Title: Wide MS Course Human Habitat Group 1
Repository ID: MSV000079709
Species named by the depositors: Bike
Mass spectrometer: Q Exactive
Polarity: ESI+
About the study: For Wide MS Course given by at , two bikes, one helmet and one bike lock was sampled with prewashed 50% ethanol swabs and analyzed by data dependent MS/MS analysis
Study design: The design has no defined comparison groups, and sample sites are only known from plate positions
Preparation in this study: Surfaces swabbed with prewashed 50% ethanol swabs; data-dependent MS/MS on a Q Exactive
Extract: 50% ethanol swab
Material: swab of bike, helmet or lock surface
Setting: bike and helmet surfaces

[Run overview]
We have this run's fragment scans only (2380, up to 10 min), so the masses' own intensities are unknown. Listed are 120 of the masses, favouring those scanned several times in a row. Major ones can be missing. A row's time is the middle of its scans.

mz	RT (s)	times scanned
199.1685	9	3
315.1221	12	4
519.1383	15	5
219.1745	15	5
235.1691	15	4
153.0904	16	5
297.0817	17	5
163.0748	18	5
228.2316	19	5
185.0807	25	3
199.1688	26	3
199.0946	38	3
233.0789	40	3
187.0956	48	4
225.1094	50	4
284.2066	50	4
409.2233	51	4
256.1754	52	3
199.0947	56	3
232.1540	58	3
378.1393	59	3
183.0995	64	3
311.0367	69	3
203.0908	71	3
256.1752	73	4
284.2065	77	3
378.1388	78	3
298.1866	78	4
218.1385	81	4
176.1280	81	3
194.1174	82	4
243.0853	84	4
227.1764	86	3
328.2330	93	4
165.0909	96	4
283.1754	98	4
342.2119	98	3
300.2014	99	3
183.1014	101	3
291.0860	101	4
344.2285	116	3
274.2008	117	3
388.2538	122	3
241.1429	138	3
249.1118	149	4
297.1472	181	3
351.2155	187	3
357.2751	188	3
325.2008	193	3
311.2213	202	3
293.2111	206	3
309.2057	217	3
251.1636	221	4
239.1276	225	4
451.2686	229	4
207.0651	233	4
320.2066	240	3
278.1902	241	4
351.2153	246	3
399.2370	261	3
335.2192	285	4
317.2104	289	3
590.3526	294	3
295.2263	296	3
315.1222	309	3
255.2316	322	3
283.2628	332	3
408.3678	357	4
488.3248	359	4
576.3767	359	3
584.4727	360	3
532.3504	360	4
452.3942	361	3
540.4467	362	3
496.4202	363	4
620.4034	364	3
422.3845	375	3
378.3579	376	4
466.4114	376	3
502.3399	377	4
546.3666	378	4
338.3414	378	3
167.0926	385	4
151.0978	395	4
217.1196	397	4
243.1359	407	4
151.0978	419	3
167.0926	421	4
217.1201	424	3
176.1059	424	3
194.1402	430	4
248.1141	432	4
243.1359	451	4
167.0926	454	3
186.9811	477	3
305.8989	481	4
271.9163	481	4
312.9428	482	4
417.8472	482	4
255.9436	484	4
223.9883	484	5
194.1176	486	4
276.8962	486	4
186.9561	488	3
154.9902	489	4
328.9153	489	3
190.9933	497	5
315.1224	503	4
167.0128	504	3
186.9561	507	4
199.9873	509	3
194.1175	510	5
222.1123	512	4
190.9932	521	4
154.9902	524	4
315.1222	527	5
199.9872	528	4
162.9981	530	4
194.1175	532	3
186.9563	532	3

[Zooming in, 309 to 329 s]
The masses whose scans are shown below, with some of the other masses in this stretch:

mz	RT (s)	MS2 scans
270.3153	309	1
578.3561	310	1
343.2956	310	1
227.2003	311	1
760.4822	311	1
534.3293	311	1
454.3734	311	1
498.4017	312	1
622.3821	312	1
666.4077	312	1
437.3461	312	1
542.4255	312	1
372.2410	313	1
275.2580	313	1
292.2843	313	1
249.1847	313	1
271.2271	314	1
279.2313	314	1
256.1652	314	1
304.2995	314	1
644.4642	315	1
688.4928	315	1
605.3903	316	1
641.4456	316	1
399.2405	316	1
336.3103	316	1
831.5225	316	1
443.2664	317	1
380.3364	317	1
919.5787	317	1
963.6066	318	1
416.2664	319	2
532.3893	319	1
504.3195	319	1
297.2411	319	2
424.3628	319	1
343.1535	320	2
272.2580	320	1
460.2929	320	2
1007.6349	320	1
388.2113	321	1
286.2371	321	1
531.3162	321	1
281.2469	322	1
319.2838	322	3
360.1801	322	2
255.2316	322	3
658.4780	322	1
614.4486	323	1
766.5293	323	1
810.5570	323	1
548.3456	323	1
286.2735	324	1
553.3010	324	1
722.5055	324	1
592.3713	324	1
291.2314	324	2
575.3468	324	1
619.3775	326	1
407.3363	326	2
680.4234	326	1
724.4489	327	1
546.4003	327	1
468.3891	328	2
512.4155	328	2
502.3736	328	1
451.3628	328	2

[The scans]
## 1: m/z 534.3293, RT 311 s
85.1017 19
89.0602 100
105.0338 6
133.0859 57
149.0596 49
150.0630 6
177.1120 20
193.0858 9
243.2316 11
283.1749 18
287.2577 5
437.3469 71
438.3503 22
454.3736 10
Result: Likely formula C23H48O10S ([M+NH4]+, ion C23H52NO10S+). Confidence 0.89.
Possible structures for C23H48O10S [M+NH4]+ (probability): CCCCCCCCCCCOCCOCCOCCOCCOCCOCCOS(=O)(=O)O (in silico), p=0.19; none of these, p=0.81
Fragment ions: m/z 85.1017 C6H13+; m/z 89.0602 C4H9O2+; m/z 105.0338 C7H5O+; m/z 133.0859 C6H13O3+; m/z 149.0596 C9H9O2+; m/z 177.1120 C8H17O4+; m/z 193.0858 C11H13O3+; m/z 243.2316 C15H31O2+; m/z 283.1749 C12H27O7+; m/z 287.2577 C17H35O3+; m/z 437.3469 C23H49O7+ (loss of H3NO3S)

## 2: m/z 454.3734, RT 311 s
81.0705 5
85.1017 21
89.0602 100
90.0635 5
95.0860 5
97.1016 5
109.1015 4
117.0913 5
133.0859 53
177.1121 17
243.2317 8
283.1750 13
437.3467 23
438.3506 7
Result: Tentatively CCCCCCCCCCCOCCOCCOCCOCCOCCOCCO or a related isomer (C23H48O7, [M+NH4]+). Confidence 0.65.
Fragment ions: m/z 81.0705 C6H9+; m/z 85.1017 C6H13+; m/z 89.0602 C4H9O2+; m/z 95.0860 C7H11+; m/z 97.1016 C7H13+; m/z 117.0913 C6H13O2+; m/z 133.0859 C6H13O3+; m/z 177.1121 C8H17O4+; m/z 243.2317 C15H31O2+; m/z 283.1750 C12H27O7+ (loss of C11H25N); m/z 437.3467 C23H49O7+ (loss of NH3)

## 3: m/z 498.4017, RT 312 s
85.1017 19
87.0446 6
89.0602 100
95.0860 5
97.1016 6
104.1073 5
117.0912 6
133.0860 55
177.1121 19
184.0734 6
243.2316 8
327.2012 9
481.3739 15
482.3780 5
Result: Tentatively CCCCCCCCCCCOCCOCCOCCOCCOCCOCCOCCO or a related isomer (C25H52O8, [M+NH4]+). Confidence 0.55. Likely class: Organooxygen compounds.
Fragment ions: m/z 85.1017 C6H13+; m/z 87.0446 C4H7O2+; m/z 89.0602 C4H9O2+; m/z 95.0860 C7H11+; m/z 97.1016 C7H13+; m/z 117.0912 C6H13O2+; m/z 133.0860 C6H13O3+; m/z 177.1121 C8H17O4+; m/z 243.2316 C15H31O2+; m/z 327.2012 C14H31O8+ (loss of C11H25N); m/z 481.3739 C25H53O8+ (loss of NH3)

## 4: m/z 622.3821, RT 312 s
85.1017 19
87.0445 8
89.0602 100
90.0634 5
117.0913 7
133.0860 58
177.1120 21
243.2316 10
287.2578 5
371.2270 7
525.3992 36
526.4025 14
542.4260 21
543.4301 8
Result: Likely formula C27H56O12S ([M+NH4]+, ion C27H60NO12S+). Confidence 0.87.
Possible structures for C27H56O12S [M+NH4]+ (probability): CCCCCCCCCCCOCCOCCOCCOCCOCCOCCOCCOCCOS(=O)(=O)O (in silico), p=0.16; none of these, p=0.84
Fragment ions: m/z 85.1017 C6H13+; m/z 87.0445 C4H7O2+; m/z 89.0602 C4H9O2+; m/z 117.0913 C6H13O2+; m/z 133.0860 C6H13O3+; m/z 177.1120 C8H17O4+; m/z 243.2316 C15H31O2+; m/z 287.2578 C17H35O3+; m/z 371.2270 C16H35O9+; m/z 525.3992 C27H57O9+ (loss of H3NO3S)

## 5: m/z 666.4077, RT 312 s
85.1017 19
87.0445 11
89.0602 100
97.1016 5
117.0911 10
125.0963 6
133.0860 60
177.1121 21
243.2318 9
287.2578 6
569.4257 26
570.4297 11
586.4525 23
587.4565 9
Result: Likely formula C29H60O13S ([M+NH4]+, ion C29H64NO13S+). Confidence 0.78.
Possible structures for C29H60O13S [M+NH4]+ (probability): CCCCCCCCCCCOCCOCCOCCOCCOCCOCCOCCOCCOCCOS(=O)(=O)O (in silico), p=0.15; none of these, p=0.85
Fragment ions: m/z 85.1017 C6H13+; m/z 87.0445 C4H7O2+; m/z 89.0602 C4H9O2+; m/z 97.1016 C7H13+; m/z 117.0911 C6H13O2+; m/z 125.0963 C8H13O+; m/z 133.0860 C6H13O3+; m/z 177.1121 C8H17O4+; m/z 243.2318 C15H31O2+; m/z 287.2578 C17H35O3+; m/z 569.4257 C29H61O10+ (loss of H3NO3S)

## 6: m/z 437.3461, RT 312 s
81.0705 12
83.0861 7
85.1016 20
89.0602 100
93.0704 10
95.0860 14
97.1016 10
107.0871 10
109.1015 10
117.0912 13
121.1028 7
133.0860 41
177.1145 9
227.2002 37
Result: Comes out with scan 2, and together they fit one molecule, C23H48O7, as [M+NH4]+ there and [M+H]+ here. That would make the ion C23H49O7+.
Possible structures for C23H48O7 [M+H]+ (probability): CCCCCCCCCCCOCCOCCOCCOCCOCCOCCO, p=0.49; none of these, p=0.51
Fragment ions: m/z 81.0705 C6H9+; m/z 83.0861 C6H11+; m/z 85.1016 C6H13+; m/z 89.0602 C4H9O2+; m/z 93.0704 C7H9+; m/z 95.0860 C7H11+; m/z 97.1016 C7H13+; m/z 109.1015 C8H13+; m/z 117.0912 C6H13O2+; m/z 133.0860 C6H13O3+; m/z 227.2002 C14H27O2+

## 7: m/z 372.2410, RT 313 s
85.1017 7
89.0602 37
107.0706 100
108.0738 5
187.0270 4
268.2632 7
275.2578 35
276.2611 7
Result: Likely 2-(2-dodecoxyethoxy)ethyl hydrogen sulfate, CCCCCCCCCCCCOCCOCCOS(=O)(=O)O or a close isomer (C16H34O6S, [M+NH4]+). Confidence 0.75. Likely class: Organic sulfuric acids and derivatives.
Fragment ions: m/z 85.1017 C6H13+; m/z 89.0602 C4H9O2+; m/z 107.0706 C4H11O3+; m/z 187.0270 C4H11O6S+ (loss of C12H27N); m/z 275.2578 C16H35O3+ (loss of H3NO3S)

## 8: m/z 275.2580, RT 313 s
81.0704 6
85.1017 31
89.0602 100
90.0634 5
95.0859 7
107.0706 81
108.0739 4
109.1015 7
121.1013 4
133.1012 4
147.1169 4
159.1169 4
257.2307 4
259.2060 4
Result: Likely 2-(2-dodecoxyethoxy)ethanol, CCCCCCCCCCCCOCCOCCO or a close isomer (C16H34O3, [M+H]+). Confidence 0.73.
Fragment ions: m/z 81.0704 C6H9+; m/z 85.1017 C6H13+ (loss of C10H22O3); m/z 95.0859 C7H11+; m/z 107.0706 C4H11O3+ (loss of C12H24); m/z 109.1015 C8H13+

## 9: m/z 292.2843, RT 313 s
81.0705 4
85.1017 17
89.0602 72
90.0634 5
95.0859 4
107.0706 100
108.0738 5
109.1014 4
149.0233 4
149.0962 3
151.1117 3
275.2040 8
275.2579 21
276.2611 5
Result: Appears at about the same time as scan 8, and the two masses fit one molecule, C16H34O3, as [M+H]+ there and [M+NH4]+ here. Tentatively 2-(2-dodecoxyethoxy)ethanol, CCCCCCCCCCCCOCCOCCO or a related isomer (C16H34O3, [M+NH4]+). Confidence 0.51.
Fragment ions: m/z 85.1017 C6H13+; m/z 95.0859 C7H11+; m/z 107.0706 C4H11O3+ (loss of C12H27N); m/z 109.1014 C8H13+; m/z 275.2579 C16H35O3+ (loss of NH3)

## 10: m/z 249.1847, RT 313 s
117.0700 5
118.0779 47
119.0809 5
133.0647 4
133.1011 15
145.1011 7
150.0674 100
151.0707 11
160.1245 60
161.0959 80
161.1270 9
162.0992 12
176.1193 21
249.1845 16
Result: Likely formula C16H24O2 ([M+H]+, ion C16H25O2+). Confidence 0.84.
Fragment ions: m/z 117.0700 C9H9+ (loss of C7H16O2); m/z 118.0779 C9H10+•; m/z 133.0647 C9H9O+ (loss of C7H16O); m/z 133.1011 C10H13+ (loss of C6H12O2); m/z 145.1011 C11H13+ (loss of C5H12O2); m/z 150.0674 C9H10O2+•; m/z 160.1245 C12H16+•; m/z 161.0959 C11H13O+ (loss of C5H12O); m/z 176.1193 C12H16O+•; m/z 249.1845 C16H25O2+ precursor

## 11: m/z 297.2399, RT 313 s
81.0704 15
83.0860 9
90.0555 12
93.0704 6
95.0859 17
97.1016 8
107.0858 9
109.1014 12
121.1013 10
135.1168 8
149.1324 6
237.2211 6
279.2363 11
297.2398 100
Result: Likely 2-(2-dodecoxyethoxy)ethanol, CCCCCCCCCCCCOCCOCCO or a close isomer (C16H34O3, [M+Na]+). This ion alone may not settle the call. Confidence 0.71.
Fragment ions: m/z 81.0704 C6H9+; m/z 83.0860 C6H11+; m/z 93.0704 C7H9+; m/z 95.0859 C7H11+; m/z 97.1016 C7H13+; m/z 107.0858 C8H11+; m/z 109.1014 C8H13+; m/z 121.1013 C9H13+; m/z 135.1168 C10H15+; m/z 149.1324 C11H17+; m/z 237.2211 C16H29O+; m/z 297.2398 C16H34NaO3+ precursor

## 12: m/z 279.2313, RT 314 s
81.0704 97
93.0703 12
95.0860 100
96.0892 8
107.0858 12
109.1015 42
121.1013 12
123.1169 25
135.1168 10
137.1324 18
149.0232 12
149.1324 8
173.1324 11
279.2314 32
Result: Probably FA 18:3, C18H30O2, as [M+H]+. Confidence 0.83.
Fragment ions: m/z 81.0704 C6H9+ (loss of C12H22O2); m/z 93.0703 C7H9+ (loss of C11H22O2); m/z 95.0860 C7H11+ (loss of C11H20O2); m/z 107.0858 C8H11+ (loss of C10H20O2); m/z 109.1015 C8H13+ (loss of C10H18O2); m/z 121.1013 C9H13+ (loss of C9H18O2); m/z 123.1169 C9H15+ (loss of C9H16O2); m/z 135.1168 C10H15+ (loss of C8H16O2); m/z 137.1324 C10H17+ (loss of C8H14O2); m/z 149.1324 C11H17+ (loss of C7H14O2); m/z 279.2314 C18H31O2+ precursor

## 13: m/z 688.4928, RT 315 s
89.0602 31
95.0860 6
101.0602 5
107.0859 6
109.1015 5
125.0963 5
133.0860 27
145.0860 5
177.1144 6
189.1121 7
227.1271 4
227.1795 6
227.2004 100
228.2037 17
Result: A weak lead: PA 34:3, C37H67O8P, [M+NH4]+. A better scan would help confirm this. Confidence 0.56.
Fragment ions: m/z 95.0860 C7H11+; m/z 101.0602 C5H9O2+; m/z 107.0859 C8H11+; m/z 109.1015 C8H13+; m/z 125.0963 C8H13O+; m/z 145.0860 C7H13O3+; m/z 189.1121 C9H17O4+; m/z 227.1795 C17H23+; m/z 227.2004 C14H27O2+

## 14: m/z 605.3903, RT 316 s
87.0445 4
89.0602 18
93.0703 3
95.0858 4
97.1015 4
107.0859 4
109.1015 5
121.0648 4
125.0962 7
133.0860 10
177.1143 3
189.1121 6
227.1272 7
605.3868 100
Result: Tentative formulas, best first: C32H53N4O7+, score 0.18. By mass alone: 133.0860 C6H13O3+, 125.0962 C8H13O+, 121.0648 C8H9O+, 109.1015 C8H13+, 107.0859 C8H11+, 97.1015 C7H13+, 95.0858 C7H11+, 93.0703 C7H9+, 89.0602 C4H9O2+, 87.0445 C4H7O2+. Often a marker: 133.0860 (polyethylene glycol unit), 89.0602 (polyethylene glycol unit); isomers are possible.

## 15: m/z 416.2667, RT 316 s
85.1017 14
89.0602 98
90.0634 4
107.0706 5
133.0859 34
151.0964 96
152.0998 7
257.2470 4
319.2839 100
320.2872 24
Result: Likely 2-[2-(2-dodecoxyethoxy)ethoxy]ethyl hydrogen sulfate, CCCCCCCCCCCCOCCOCCOCCOS(=O)(=O)O or a close isomer (C18H38O7S, [M+NH4]+). Confidence 0.70.
Fragment ions: m/z 85.1017 C6H13+; m/z 89.0602 C4H9O2+; m/z 107.0706 C4H11O3+; m/z 133.0859 C6H13O3+; m/z 151.0964 C6H15O4+; m/z 319.2839 C18H39O4+ (loss of H3NO3S)

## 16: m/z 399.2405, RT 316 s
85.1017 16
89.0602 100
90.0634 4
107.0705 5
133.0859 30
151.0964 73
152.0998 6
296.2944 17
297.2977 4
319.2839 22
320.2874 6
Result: Comes out with scan 15, and together they fit one molecule, C18H38O7S, as [M+NH4]+ there and [M+H]+ here. Tentatively 2-[2-(2-dodecoxyethoxy)ethoxy]ethyl hydrogen sulfate, CCCCCCCCCCCCOCCOCCOCCOS(=O)(=O)O or a related isomer (C18H38O7S, [M+H]+). Confidence 0.63.
Fragment ions: m/z 85.1017 C6H13+; m/z 89.0602 C4H9O2+; m/z 107.0705 C4H11O3+; m/z 133.0859 C6H13O3+; m/z 151.0964 C6H15O4+; m/z 319.2839 C18H39O4+ (loss of SO3)

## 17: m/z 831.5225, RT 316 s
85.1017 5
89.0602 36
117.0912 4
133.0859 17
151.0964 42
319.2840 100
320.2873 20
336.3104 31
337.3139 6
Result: By mass alone: 133.0859 C6H13O3+, 89.0602 C4H9O2+. Often a marker: 133.0859 (polyethylene glycol unit), 89.0602 (polyethylene glycol unit); isomers are possible.

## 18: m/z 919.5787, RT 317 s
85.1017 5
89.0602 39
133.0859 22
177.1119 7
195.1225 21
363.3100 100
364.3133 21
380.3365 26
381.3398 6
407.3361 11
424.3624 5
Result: By mass alone: 133.0859 C6H13O3+, 89.0602 C4H9O2+, 85.1017 C6H13+. Often a marker: 133.0859 (polyethylene glycol unit), 89.0602 (polyethylene glycol unit); isomers are possible.

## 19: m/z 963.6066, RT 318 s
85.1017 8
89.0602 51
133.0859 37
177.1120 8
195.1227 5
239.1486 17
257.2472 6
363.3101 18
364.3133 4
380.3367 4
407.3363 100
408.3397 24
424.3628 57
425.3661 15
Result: By mass alone: 133.0859 C6H13O3+, 89.0602 C4H9O2+, 85.1017 C6H13+. Often a marker: 133.0859 (polyethylene glycol unit), 89.0602 (polyethylene glycol unit); isomers are possible.

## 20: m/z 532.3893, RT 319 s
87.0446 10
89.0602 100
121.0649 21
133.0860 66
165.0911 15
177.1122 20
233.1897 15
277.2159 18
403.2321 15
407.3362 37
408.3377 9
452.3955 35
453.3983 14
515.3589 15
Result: By mass alone: 133.0860 C6H13O3+, 121.0649 C8H9O+, 89.0602 C4H9O2+, 87.0446 C4H7O2+. Often a marker: 133.0860 (polyethylene glycol unit), 89.0602 (polyethylene glycol unit); isomers are possible.

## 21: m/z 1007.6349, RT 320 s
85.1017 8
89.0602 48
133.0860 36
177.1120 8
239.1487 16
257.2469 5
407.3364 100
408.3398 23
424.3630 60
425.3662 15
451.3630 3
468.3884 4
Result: By mass alone: 133.0860 C6H13O3+, 89.0602 C4H9O2+, 85.1017 C6H13+. Often a marker: 133.0860 (polyethylene glycol unit), 89.0602 (polyethylene glycol unit); isomers are possible.

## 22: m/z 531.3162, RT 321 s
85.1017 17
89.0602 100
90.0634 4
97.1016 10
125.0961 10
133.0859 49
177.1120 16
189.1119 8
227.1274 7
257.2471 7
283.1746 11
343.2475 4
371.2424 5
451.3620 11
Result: Tentatively CCCCCCCCCCCCOCCOCCOCCOCCOCCOCCOS(=O)(=O)O or a related isomer (C24H50O10S, [M+H]+). Confidence 0.59.
Fragment ions: m/z 85.1017 C6H13+; m/z 89.0602 C4H9O2+; m/z 97.1016 C7H13+; m/z 125.0961 C8H13O+; m/z 133.0859 C6H13O3+; m/z 177.1120 C8H17O4+; m/z 189.1119 C9H17O4+; m/z 227.1274 C12H19O4+; m/z 257.2471 C16H33O2+; m/z 283.1746 C12H27O7+; m/z 451.3620 C24H51O7+ (loss of SO3)

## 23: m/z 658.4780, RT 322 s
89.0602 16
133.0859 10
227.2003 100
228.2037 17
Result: By mass alone: 133.0859 C6H13O3+, 89.0602 C4H9O2+. Often a marker: 89.0602 (polyethylene glycol unit); isomers are possible.

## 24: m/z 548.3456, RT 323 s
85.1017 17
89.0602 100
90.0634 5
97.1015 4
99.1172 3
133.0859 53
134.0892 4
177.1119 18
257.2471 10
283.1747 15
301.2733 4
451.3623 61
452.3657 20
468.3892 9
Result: Tentatively CCCCCCCCCCCCOCCOCCOCCOCCOCCOCCOS(=O)(=O)O or a related isomer (C24H50O10S, [M+NH4]+). Confidence 0.70. Likely class: Organic sulfuric acids and derivatives.
Fragment ions: m/z 85.1017 C6H13+; m/z 89.0602 C4H9O2+; m/z 133.0859 C6H13O3+; m/z 177.1119 C8H17O4+; m/z 257.2471 C16H33O2+; m/z 283.1747 C12H27O7+; m/z 301.2733 C18H37O3+; m/z 451.3623 C24H51O7+ (loss of H3NO3S)

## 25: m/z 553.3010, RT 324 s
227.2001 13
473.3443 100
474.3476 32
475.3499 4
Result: Comes out with scan 24, and the two masses fit one molecule, C24H50O10S, as [M+NH4]+ there and [M+Na]+ here. Tentatively CCCCCCCCCCCCOCCOCCOCCOCCOCCOCCOS(=O)(=O)O or a related isomer (C24H50O10S, [M+Na]+). Confidence 0.68. Likely class: Organic sulfuric acids and derivatives.
Fragment ions: m/z 227.2001 C14H27O2+; m/z 473.3443 C24H50NaO7+ (loss of SO3)

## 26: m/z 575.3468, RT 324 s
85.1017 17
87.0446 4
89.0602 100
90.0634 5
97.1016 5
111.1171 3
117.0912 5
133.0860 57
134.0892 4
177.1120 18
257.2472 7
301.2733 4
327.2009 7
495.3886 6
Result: Tentatively CCCCCCCCCCCCOCCOCCOCCOCCOCCOCCOCCOS(=O)(=O)O or a related isomer (C26H54O11S, [M+H]+). Confidence 0.60.
Fragment ions: m/z 85.1017 C6H13+; m/z 87.0446 C4H7O2+; m/z 89.0602 C4H9O2+; m/z 97.1016 C7H13+; m/z 117.0912 C6H13O2+; m/z 133.0860 C6H13O3+; m/z 177.1120 C8H17O4+; m/z 257.2472 C16H33O2+; m/z 327.2009 C14H31O8+; m/z 495.3886 C26H55O8+ (loss of SO3)

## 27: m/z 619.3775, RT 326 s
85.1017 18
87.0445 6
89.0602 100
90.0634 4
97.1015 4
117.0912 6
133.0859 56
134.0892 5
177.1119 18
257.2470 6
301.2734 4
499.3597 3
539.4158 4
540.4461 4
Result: By mass alone: 133.0859 C6H13O3+, 117.0912 C6H13O2+, 89.0602 C4H9O2+, 87.0445 C4H7O2+, 85.1017 C6H13+. Often a marker: 133.0859 (polyethylene glycol unit), 89.0602 (polyethylene glycol unit); isomers are possible.

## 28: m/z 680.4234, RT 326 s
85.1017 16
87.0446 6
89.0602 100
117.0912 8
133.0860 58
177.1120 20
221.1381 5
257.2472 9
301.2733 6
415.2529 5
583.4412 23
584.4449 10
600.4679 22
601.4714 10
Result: Tentatively CCCCCCCCCCCCOCCOCCOCCOCCOCCOCCOCCOCCOCCOS(=O)(=O)O or a related isomer (C30H62O13S, [M+NH4]+). Confidence 0.53.
Fragment ions: m/z 85.1017 C6H13+; m/z 87.0446 C4H7O2+; m/z 89.0602 C4H9O2+; m/z 117.0912 C6H13O2+; m/z 133.0860 C6H13O3+; m/z 177.1120 C8H17O4+; m/z 221.1381 C10H21O5+; m/z 257.2472 C16H33O2+; m/z 301.2733 C18H37O3+; m/z 415.2529 C18H39O10+; m/z 583.4412 C30H63O10+ (loss of H3NO3S)

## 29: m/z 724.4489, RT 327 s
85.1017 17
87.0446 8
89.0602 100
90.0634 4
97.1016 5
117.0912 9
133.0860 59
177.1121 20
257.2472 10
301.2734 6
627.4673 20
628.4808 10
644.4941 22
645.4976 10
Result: Tentatively CCCCCCCCCCCCOCCOCCOCCOCCOCCOCCOCCOCCOCCOCCOS(=O)(=O)O or a related isomer (C32H66O14S, [M+NH4]+). Confidence 0.65.
Fragment ions: m/z 85.1017 C6H13+; m/z 87.0446 C4H7O2+; m/z 89.0602 C4H9O2+; m/z 97.1016 C7H13+; m/z 117.0912 C6H13O2+; m/z 133.0860 C6H13O3+; m/z 177.1121 C8H17O4+; m/z 257.2472 C16H33O2+; m/z 301.2734 C18H37O3+; m/z 627.4673 C32H67O11+ (loss of H3NO3S)

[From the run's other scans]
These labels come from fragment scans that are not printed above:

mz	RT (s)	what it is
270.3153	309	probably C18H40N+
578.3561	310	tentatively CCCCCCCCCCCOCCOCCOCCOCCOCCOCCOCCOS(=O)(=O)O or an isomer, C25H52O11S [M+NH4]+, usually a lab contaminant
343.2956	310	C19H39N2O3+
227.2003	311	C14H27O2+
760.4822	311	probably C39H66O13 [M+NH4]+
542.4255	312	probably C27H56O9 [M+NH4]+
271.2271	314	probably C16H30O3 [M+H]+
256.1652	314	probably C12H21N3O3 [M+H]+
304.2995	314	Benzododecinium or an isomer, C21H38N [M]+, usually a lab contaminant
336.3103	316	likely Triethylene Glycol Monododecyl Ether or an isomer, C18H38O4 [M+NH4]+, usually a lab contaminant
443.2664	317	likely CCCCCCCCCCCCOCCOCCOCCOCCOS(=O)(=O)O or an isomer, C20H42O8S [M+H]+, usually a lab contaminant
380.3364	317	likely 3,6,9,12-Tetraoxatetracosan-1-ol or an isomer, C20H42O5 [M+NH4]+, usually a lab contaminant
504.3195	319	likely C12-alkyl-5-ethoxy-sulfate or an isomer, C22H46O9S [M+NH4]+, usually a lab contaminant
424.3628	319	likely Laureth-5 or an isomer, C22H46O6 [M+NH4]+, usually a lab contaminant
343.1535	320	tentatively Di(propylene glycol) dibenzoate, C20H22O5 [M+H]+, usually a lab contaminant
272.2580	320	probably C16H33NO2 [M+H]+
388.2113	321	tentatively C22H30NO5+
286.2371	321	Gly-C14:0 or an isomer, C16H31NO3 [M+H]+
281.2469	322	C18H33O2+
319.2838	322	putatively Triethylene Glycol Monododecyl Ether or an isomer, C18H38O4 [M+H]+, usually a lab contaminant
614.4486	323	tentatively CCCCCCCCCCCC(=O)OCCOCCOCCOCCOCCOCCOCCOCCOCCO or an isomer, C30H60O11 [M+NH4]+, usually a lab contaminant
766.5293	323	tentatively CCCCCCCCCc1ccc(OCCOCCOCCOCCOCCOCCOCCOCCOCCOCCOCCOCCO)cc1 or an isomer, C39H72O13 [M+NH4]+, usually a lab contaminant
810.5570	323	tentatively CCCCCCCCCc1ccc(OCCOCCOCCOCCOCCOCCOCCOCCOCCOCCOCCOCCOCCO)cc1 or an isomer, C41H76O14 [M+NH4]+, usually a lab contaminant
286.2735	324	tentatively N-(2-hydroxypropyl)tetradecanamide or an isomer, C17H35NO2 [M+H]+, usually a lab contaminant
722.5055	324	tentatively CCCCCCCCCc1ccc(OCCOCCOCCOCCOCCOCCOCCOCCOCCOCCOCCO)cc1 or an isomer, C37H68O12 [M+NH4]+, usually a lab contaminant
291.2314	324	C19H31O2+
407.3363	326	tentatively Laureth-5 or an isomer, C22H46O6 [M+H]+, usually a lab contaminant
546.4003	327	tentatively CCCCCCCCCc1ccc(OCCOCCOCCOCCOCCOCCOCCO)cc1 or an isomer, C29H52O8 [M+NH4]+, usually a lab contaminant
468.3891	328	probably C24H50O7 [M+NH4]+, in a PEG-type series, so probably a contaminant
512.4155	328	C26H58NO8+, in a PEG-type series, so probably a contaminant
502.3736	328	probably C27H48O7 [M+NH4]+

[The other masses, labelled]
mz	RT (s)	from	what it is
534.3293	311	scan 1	probably C23H48O10S [M+NH4]+, in a PEG-type series, so probably a contaminant
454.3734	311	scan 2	tentatively CCCCCCCCCCCOCCOCCOCCOCCOCCOCCO or an isomer, C23H48O7 [M+NH4]+, usually a lab contaminant
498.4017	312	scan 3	tentatively CCCCCCCCCCCOCCOCCOCCOCCOCCOCCOCCO or an isomer, C25H52O8 [M+NH4]+, usually a lab contaminant
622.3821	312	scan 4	probably C27H56O12S [M+NH4]+, in a PEG-type series, so probably a contaminant
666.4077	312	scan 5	probably C29H60O13S [M+NH4]+, in a PEG-type series, so probably a contaminant
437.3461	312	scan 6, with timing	probably [M+H]+ of the molecule that gives 454.3734 (tentatively CCCCCCCCCCCOCCOCCOCCOCCOCCOCCO or an isomer), usually a lab contaminant
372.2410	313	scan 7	likely 2-(2-dodecoxyethoxy)ethyl hydrogen sulfate or an isomer, C16H34O6S [M+NH4]+, usually a lab contaminant
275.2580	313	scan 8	likely 2-(2-dodecoxyethoxy)ethanol or an isomer, C16H34O3 [M+H]+, usually a lab contaminant
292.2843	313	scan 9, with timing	probably [M+NH4]+ of the molecule that gives 275.2580 (likely 2-(2-dodecoxyethoxy)ethanol or an isomer), usually a lab contaminant
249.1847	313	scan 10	probably C16H24O2 [M+H]+
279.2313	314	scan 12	likely FA 18:3, C18H30O2 [M+H]+
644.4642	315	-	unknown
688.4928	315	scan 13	tentatively PA 34:3, C37H67O8P [M+NH4]+
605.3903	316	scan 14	unknown
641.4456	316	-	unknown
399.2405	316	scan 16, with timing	probably [M+H]+ of the molecule that gives 416.2664 (C18H38O7S), usually a lab contaminant
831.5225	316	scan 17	unknown
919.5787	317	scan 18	unknown
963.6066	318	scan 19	unknown
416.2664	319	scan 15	likely 2-[2-(2-dodecoxyethoxy)ethoxy]ethyl hydrogen sulfate or an isomer, C18H38O7S [M+NH4]+, usually a lab contaminant
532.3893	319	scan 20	unknown
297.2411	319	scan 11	likely 2-(2-dodecoxyethoxy)ethanol or an isomer, C16H34O3 [M+Na]+, usually a lab contaminant
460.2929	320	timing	probably [M+NH4]+ of the molecule that gives 443.2664 (likely CCCCCCCCCCCCOCCOCCOCCOCCOS(=O)(=O)O or an isomer), usually a lab contaminant
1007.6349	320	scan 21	unknown
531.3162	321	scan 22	tentatively CCCCCCCCCCCCOCCOCCOCCOCCOCCOCCOS(=O)(=O)O or an isomer, C24H50O10S [M+H]+, usually a lab contaminant
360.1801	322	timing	probably [M+NH4]+ of the molecule that gives 343.1535 (tentatively Di(propylene glycol) dibenzoate), usually a lab contaminant
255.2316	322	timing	probably [M+H-NH3]+ of the molecule that gives 272.2580 (C16H33NO2)
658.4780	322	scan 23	unknown
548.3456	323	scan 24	tentatively CCCCCCCCCCCCOCCOCCOCCOCCOCCOCCOS(=O)(=O)O or an isomer, C24H50O10S [M+NH4]+, usually a lab contaminant
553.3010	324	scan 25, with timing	probably [M+Na]+ of the molecule that gives 548.3456 (tentatively CCCCCCCCCCCCOCCOCCOCCOCCOCCOCCOS(=O)(=O)O or an isomer), usually a lab contaminant
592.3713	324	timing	probably [M+NH4]+ of the molecule that gives 575.3468 (tentatively CCCCCCCCCCCCOCCOCCOCCOCCOCCOCCOCCOS(=O)(=O)O or an isomer), usually a lab contaminant
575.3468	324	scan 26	tentatively CCCCCCCCCCCCOCCOCCOCCOCCOCCOCCOCCOS(=O)(=O)O or an isomer, C26H54O11S [M+H]+, usually a lab contaminant
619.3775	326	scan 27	unknown
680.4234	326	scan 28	tentatively CCCCCCCCCCCCOCCOCCOCCOCCOCCOCCOCCOCCOCCOS(=O)(=O)O or an isomer, C30H62O13S [M+NH4]+, usually a lab contaminant
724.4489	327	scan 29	tentatively CCCCCCCCCCCCOCCOCCOCCOCCOCCOCCOCCOCCOCCOCCOS(=O)(=O)O or an isomer, C32H66O14S [M+NH4]+, usually a lab contaminant
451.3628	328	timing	probably [M+H]+ of the molecule that gives 468.3891 (C24H50O7), in a PEG-type series, so probably a contaminant

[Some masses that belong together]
- At 311 s, 2 masses probably come from one molecule, tentatively CCCCCCCCCCCOCCOCCOCCOCCOCCOCCO or an isomer (C23H48O7), usually a lab contaminant: 454.3734 [M+NH4]+ and 437.3461 [M+H]+.
- At 313 s, 2 masses probably come from one molecule, likely 2-(2-dodecoxyethoxy)ethanol or an isomer (C16H34O3), usually a lab contaminant: 275.2580 [M+H]+ and 292.2843 [M+NH4]+.
- At 317 s, 2 masses probably come from one molecule, likely CCCCCCCCCCCCOCCOCCOCCOCCOS(=O)(=O)O or an isomer (C20H42O8S), usually a lab contaminant: 443.2664 [M+H]+ and 460.2929 [M+NH4]+.
- At 319 s, 2 masses probably come from one molecule, likely 2-[2-(2-dodecoxyethoxy)ethoxy]ethyl hydrogen sulfate or an isomer (C18H38O7S), usually a lab contaminant: 416.2664 [M+NH4]+ and 399.2405 [M+H]+.
- At 320 s, 2 masses probably come from one molecule, tentatively Di(propylene glycol) dibenzoate (C20H22O5), usually a lab contaminant: 343.1535 [M+H]+ and 360.1801 [M+NH4]+.
- At 320 s, 2 masses probably come from one molecule, C16H33NO2: 272.2580 [M+H]+ and 255.2316 [M+H-NH3]+.
- At 323 s, 2 masses probably come from one molecule, tentatively CCCCCCCCCCCCOCCOCCOCCOCCOCCOCCOS(=O)(=O)O or an isomer (C24H50O10S), usually a lab contaminant: 548.3456 [M+NH4]+ and 553.3010 [M+Na]+.
- At 324 s, 2 masses probably come from one molecule, tentatively CCCCCCCCCCCCOCCOCCOCCOCCOCCOCCOCCOS(=O)(=O)O or an isomer (C26H54O11S), usually a lab contaminant: 575.3468 [M+H]+ and 592.3713 [M+NH4]+.
- At 328 s, 2 masses probably come from one molecule, C24H50O7, in a PEG-type series, so probably a contaminant: 468.3891 [M+NH4]+ and 451.3628 [M+H]+.